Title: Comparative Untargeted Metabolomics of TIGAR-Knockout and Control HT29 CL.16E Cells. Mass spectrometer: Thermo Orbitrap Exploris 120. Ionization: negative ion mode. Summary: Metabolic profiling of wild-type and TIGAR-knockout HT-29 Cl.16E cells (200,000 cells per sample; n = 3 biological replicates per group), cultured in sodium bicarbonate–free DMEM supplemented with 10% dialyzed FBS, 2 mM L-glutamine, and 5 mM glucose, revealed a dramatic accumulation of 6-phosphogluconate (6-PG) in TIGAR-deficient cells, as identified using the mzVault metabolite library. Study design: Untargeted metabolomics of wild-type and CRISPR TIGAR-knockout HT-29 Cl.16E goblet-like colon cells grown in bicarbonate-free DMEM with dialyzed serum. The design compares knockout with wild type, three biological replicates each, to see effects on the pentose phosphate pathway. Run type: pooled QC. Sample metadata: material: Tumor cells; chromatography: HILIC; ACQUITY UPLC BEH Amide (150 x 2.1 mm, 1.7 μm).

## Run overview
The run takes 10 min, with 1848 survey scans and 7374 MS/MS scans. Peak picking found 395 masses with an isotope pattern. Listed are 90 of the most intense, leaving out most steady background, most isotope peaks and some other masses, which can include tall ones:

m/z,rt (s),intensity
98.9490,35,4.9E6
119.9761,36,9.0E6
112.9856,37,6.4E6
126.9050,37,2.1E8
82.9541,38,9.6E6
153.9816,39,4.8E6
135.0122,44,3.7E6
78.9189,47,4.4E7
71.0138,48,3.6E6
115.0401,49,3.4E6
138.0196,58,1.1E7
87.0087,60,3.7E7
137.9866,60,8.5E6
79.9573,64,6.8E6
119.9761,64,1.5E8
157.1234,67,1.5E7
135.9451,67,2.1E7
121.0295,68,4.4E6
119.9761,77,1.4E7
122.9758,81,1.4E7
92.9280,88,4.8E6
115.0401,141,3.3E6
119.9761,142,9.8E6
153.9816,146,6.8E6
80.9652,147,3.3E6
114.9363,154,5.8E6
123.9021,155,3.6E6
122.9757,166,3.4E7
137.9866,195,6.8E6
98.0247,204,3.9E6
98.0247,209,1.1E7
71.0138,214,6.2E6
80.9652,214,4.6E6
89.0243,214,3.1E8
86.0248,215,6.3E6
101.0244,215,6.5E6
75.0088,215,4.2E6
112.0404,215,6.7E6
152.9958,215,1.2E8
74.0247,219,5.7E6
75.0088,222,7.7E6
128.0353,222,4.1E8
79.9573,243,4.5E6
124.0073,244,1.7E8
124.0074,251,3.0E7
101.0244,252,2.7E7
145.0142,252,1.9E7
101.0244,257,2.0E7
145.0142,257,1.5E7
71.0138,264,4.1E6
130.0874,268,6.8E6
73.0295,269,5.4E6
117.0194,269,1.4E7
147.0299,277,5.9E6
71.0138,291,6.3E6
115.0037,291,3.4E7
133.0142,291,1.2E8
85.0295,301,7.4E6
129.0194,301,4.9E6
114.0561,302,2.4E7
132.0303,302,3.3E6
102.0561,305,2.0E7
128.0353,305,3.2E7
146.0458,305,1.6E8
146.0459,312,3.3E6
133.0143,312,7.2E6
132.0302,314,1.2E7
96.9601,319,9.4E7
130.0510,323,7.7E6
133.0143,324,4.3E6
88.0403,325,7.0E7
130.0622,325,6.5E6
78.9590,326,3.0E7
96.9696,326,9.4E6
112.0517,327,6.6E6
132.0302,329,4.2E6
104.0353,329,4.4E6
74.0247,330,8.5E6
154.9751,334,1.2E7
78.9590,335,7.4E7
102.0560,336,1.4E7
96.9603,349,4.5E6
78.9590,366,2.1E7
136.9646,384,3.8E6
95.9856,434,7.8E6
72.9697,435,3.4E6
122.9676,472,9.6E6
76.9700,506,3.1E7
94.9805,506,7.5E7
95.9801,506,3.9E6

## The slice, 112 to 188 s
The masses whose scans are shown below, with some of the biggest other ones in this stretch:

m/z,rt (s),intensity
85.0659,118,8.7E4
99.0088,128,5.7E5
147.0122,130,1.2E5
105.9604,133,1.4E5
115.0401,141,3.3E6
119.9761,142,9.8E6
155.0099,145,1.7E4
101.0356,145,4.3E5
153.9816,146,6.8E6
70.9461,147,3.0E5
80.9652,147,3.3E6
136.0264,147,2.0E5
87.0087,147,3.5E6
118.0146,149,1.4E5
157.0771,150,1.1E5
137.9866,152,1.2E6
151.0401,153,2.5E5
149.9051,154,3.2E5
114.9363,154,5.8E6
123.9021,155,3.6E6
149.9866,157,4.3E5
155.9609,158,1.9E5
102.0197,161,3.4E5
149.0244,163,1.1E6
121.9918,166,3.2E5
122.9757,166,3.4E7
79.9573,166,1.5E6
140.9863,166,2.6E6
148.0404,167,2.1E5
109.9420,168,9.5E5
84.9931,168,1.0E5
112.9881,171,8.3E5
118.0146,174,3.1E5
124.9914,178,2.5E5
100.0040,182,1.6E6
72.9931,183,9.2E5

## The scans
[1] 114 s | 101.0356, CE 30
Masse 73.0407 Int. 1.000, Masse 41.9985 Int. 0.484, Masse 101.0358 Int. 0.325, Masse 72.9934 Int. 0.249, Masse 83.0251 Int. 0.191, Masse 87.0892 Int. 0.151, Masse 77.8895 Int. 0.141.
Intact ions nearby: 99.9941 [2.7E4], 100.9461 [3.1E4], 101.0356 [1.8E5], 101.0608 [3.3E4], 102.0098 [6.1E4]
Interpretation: Ion formula C3H5N2O2-; adduct and structure open. (p = 1.00). Class: Carboxylic acids and derivatives.
Peaks: m/z 41.9985 CNO- (loss of C2H5NO); m/z 73.0407 C2H5N2O- (loss of CO); m/z 83.0251 C3H3N2O- (loss of H2O); m/z 101.0358 C3H5N2O2- precursor

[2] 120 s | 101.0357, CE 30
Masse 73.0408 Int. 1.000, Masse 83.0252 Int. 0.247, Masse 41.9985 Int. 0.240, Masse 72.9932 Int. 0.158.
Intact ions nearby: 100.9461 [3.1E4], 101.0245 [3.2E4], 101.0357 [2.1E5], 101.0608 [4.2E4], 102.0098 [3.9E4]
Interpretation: Likely formula C3H6N2O2 ([M-H]-, ion C3H5N2O2-). (p = 1.00). Class: Carboxylic acids and derivatives.
Peaks: m/z 41.9985 CNO- (loss of C2H5NO); m/z 73.0408 C2H5N2O- (loss of CO); m/z 83.0252 C3H3N2O- (loss of H2O)
Chance of each structure for C3H6N2O2 [M-H]-: 2-formamidoacetamide, NC(=O)CNC=O 31%; not listed 69%

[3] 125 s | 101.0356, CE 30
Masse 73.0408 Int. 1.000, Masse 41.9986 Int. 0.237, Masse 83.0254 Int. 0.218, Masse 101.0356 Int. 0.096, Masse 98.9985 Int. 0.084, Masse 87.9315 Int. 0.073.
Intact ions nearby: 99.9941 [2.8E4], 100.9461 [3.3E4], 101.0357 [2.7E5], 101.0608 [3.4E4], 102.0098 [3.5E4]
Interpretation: Ion formula C3H5N2O2-; adduct and structure open. (p = 1.00). Class: Carboxylic acids and derivatives.
Peaks: m/z 41.9986 CNO- (loss of C2H5NO); m/z 73.0408 C2H5N2O- (loss of CO); m/z 83.0254 C3H3N2O- (loss of H2O); m/z 101.0356 C3H5N2O2- precursor

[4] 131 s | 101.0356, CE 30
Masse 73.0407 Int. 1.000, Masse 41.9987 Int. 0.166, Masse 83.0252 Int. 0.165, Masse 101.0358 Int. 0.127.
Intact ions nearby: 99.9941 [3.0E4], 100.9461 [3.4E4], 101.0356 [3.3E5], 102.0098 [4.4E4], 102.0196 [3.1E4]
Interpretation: Likely formula C3H6N2O2 ([M-H]-, ion C3H5N2O2-). (p = 1.00). Class: Carboxylic acids and derivatives.
Peaks: m/z 41.9987 CNO- (loss of C2H5NO); m/z 73.0407 C2H5N2O- (loss of CO); m/z 83.0252 C3H3N2O- (loss of H2O); m/z 101.0358 C3H5N2O2- precursor
Chance of each structure for C3H6N2O2 [M-H]-: 2-formamidoacetamide, NC(=O)CNC=O 31%; not listed 69%

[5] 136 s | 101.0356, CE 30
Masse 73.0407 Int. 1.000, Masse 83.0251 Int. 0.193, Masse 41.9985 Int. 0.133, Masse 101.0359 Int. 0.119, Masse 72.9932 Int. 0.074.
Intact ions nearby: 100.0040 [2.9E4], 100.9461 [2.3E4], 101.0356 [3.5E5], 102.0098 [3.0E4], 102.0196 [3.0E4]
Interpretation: Likely formula C3H6N2O2 ([M-H]-, ion C3H5N2O2-). (p = 1.00). Class: Carboxylic acids and derivatives.
Peaks: m/z 41.9985 CNO- (loss of C2H5NO); m/z 73.0407 C2H5N2O- (loss of CO); m/z 83.0251 C3H3N2O- (loss of H2O); m/z 101.0359 C3H5N2O2- precursor
Chance of each structure for C3H6N2O2 [M-H]-: 2-formamidoacetamide, NC(=O)CNC=O 31%; not listed 69%

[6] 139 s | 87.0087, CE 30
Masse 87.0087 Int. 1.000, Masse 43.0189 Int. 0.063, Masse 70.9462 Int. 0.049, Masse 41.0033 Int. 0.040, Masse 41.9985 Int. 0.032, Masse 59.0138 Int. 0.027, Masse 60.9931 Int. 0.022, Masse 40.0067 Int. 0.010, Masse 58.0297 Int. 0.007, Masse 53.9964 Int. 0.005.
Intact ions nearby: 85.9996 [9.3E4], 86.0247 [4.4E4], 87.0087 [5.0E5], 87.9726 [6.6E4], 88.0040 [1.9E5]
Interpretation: Ion formula C3H3O3-; adduct and structure open. (p = 1.00).
Peaks: m/z 41.0033 C2HO- (loss of CH2O2); m/z 43.0189 C2H3O- (loss of CO2); m/z 59.0138 C2H3O2- (loss of CO); m/z 60.9931 CHO3- (loss of C2H2); m/z 87.0087 C3H3O3- precursor

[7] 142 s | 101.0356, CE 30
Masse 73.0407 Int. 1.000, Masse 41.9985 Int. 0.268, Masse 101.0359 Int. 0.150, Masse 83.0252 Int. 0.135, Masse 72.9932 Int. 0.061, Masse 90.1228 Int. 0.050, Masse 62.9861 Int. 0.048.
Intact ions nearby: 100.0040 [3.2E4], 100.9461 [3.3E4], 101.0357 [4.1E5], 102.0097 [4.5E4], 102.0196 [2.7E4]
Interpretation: Ion formula C3H5N2O2-; adduct and structure open. (p = 1.00). Class: Carboxylic acids and derivatives.
Peaks: m/z 41.9985 CNO- (loss of C2H5NO); m/z 73.0407 C2H5N2O- (loss of CO); m/z 83.0252 C3H3N2O- (loss of H2O); m/z 101.0359 C3H5N2O2- precursor

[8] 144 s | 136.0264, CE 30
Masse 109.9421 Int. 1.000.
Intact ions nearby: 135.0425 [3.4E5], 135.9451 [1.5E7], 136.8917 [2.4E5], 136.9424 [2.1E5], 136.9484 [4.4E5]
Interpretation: Likely formula C4H3N5O ([M-H]-, ion C4H2N5O-). The spectrum may be mixed.

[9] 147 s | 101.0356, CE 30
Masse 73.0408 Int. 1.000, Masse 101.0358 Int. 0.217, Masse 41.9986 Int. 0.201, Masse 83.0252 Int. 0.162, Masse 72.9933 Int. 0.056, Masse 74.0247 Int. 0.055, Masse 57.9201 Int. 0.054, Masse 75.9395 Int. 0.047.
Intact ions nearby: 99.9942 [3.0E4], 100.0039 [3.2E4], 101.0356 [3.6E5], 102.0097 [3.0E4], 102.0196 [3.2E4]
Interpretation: Ion formula C3H5N2O2-; adduct and structure open. (p = 1.00). Class: Carboxylic acids and derivatives.
Peaks: m/z 41.9986 CNO- (loss of C2H5NO); m/z 73.0408 C2H5N2O- (loss of CO); m/z 74.0247 C2H4NO2- (loss of HCN); m/z 83.0252 C3H3N2O- (loss of H2O); m/z 101.0358 C3H5N2O2- precursor

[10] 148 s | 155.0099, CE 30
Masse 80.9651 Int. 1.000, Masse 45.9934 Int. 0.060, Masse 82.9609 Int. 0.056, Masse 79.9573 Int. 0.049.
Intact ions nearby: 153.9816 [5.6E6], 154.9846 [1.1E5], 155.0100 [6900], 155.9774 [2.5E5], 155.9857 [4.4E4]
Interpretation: Likely inorganic or metal-containing ion. (p = 0.80) The spectrum may be mixed.

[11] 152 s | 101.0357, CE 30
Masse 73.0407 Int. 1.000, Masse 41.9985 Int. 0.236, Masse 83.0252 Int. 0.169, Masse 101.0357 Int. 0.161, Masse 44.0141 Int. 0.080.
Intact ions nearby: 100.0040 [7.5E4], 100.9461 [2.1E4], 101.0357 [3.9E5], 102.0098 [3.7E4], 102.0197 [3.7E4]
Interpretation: Likely formula C3H6N2O2 ([M-H]-, ion C3H5N2O2-). (p = 1.00). Class: Carboxylic acids and derivatives.
Peaks: m/z 41.9985 CNO- (loss of C2H5NO); m/z 44.0141 CH2NO- (loss of C2H3NO); m/z 73.0407 C2H5N2O- (loss of CO); m/z 83.0252 C3H3N2O- (loss of H2O); m/z 101.0357 C3H5N2O2- precursor
Chance of each structure for C3H6N2O2 [M-H]-: 2-formamidoacetamide, NC(=O)CNC=O 31%; not listed 69%

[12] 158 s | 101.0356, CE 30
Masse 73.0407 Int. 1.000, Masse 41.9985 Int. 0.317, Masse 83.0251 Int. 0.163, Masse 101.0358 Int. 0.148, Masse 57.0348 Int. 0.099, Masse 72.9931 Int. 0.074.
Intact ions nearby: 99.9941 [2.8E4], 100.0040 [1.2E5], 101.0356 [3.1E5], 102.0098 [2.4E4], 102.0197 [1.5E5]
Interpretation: Ion formula C3H5N2O2-; adduct and structure open. (p = 1.00). Class: Carboxylic acids and derivatives.
Peaks: m/z 41.9985 CNO- (loss of C2H5NO); m/z 73.0407 C2H5N2O- (loss of CO); m/z 83.0251 C3H3N2O- (loss of H2O); m/z 101.0358 C3H5N2O2- precursor

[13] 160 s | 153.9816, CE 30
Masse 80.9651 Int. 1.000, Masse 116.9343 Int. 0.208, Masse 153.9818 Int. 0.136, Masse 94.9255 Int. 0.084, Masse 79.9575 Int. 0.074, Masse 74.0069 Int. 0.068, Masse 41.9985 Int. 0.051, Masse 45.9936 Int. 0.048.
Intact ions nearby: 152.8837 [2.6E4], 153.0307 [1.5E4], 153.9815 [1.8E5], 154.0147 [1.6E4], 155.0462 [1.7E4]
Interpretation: Likely formula C2H5NO5S ([M-H]-, ion C2H4NO5S-). (p = 0.85).
Peaks: m/z 41.9985 CNO- (loss of CH4O4S); m/z 80.9651 HO3S- (loss of C2H3NO2); m/z 153.9818 C2H4NO5S- precursor

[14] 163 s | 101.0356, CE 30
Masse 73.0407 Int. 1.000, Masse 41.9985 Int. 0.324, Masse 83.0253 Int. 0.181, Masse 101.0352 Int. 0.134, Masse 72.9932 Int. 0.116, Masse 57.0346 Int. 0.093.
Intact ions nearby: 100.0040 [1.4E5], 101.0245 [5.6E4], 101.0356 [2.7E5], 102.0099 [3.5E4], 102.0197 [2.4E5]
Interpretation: Ion formula C3H5N2O2-; adduct and structure open. (p = 1.00). Class: Carboxylic acids and derivatives.
Peaks: m/z 41.9985 CNO- (loss of C2H5NO); m/z 73.0407 C2H5N2O- (loss of CO); m/z 83.0253 C3H3N2O- (loss of H2O); m/z 101.0352 C3H5N2O2- precursor

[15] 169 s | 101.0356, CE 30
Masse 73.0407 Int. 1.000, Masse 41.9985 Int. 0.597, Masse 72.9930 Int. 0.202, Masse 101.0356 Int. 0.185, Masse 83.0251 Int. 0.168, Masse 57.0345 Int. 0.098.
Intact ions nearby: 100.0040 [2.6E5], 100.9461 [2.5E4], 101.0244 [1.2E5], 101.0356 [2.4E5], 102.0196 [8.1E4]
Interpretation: Ion formula C3H5N2O2-; adduct and structure open. (p = 1.00).
Peaks: m/z 41.9985 CNO- (loss of C2H5NO); m/z 73.0407 C2H5N2O- (loss of CO); m/z 83.0251 C3H3N2O- (loss of H2O); m/z 101.0356 C3H5N2O2- precursor

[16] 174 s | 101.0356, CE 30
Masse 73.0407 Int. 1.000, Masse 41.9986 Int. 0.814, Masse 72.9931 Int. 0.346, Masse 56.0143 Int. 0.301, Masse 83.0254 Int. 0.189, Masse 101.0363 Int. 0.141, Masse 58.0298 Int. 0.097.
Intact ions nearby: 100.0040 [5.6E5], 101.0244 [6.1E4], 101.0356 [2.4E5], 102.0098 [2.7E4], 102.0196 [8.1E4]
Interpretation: Likely formula C3H6N2O2 ([M-H]-, ion C3H5N2O2-). (p = 0.97). Class: Carboxylic acids and derivatives.
Peaks: m/z 41.9986 CNO- (loss of C2H5NO); m/z 56.0143 C2H2NO- (loss of CH3NO); m/z 58.0298 C2H4NO- (loss of HNCO); m/z 73.0407 C2H5N2O- (loss of CO); m/z 83.0254 C3H3N2O- (loss of H2O); m/z 101.0363 C3H5N2O2- precursor
Chance of each structure for C3H6N2O2 [M-H]-: 2-formamidoacetamide, NC(=O)CNC=O 31%; not listed 69%

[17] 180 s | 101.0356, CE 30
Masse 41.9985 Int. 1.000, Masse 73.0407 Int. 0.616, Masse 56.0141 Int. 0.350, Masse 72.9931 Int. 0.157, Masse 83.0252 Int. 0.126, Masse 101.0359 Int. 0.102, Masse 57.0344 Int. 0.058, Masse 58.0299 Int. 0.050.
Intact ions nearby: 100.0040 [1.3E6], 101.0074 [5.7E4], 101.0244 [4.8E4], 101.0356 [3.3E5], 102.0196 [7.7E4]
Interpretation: Ion formula C3H5N2O2-; adduct and structure open. (p = 1.00). Class: Carboxylic acids and derivatives.
Peaks: m/z 41.9985 CNO- (loss of C2H5NO); m/z 56.0141 C2H2NO- (loss of CH3NO); m/z 58.0299 C2H4NO- (loss of HNCO); m/z 73.0407 C2H5N2O- (loss of CO); m/z 83.0252 C3H3N2O- (loss of H2O); m/z 101.0359 C3H5N2O2- precursor

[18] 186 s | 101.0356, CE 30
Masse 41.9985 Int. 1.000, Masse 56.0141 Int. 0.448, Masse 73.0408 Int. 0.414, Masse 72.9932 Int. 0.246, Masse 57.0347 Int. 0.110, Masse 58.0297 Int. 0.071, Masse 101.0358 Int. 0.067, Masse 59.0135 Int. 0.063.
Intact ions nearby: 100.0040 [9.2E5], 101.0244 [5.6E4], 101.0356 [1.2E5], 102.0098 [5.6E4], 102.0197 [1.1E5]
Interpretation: Ion formula C3H5N2O2-; adduct and structure open. (p = 0.99).
Peaks: m/z 41.9985 CNO- (loss of C2H5NO); m/z 56.0141 C2H2NO- (loss of CH3NO); m/z 58.0297 C2H4NO- (loss of HNCO); m/z 59.0135 C2H3O2- (loss of CH2N2); m/z 73.0408 C2H5N2O- (loss of CO); m/z 101.0358 C3H5N2O2- precursor

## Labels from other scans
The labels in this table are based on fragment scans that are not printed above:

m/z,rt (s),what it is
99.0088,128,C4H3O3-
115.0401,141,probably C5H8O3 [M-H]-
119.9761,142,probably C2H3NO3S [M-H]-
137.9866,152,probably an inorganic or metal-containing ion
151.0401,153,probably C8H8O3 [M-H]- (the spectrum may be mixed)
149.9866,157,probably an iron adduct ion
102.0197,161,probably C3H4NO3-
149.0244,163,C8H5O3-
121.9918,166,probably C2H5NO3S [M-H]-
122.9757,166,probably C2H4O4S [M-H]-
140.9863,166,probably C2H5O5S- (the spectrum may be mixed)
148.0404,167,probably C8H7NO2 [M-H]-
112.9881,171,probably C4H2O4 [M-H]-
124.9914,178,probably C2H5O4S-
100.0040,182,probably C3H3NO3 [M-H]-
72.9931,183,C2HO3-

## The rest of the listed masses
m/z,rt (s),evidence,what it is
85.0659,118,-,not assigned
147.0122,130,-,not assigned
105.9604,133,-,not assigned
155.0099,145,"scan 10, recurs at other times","probably an inorganic or metal-containing ion (perhaps background, or a peak's tail)"
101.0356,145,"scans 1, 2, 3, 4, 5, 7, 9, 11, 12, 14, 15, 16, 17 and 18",probably C3H6N2O2 [M-H]-
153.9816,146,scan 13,probably C2H5NO5S [M-H]-
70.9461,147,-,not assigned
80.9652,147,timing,probably an in-source fragment of the molecule that gives 153.9816 (C2H5NO5S)
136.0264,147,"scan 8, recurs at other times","probably C4H3N5O [M-H]- (the spectrum may be mixed) (perhaps background, or a peak's tail)"
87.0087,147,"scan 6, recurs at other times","C3H3O3- (perhaps background, or a peak's tail)"
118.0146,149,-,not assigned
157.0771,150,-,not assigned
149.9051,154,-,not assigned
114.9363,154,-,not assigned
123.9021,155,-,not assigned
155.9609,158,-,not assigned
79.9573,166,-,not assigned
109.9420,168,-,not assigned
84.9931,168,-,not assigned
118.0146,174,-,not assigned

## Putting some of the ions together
- At 146 s, 2 masses probably come from one molecule, C2H5NO5S: 153.9816 [M-H]- and 80.9652 fragment.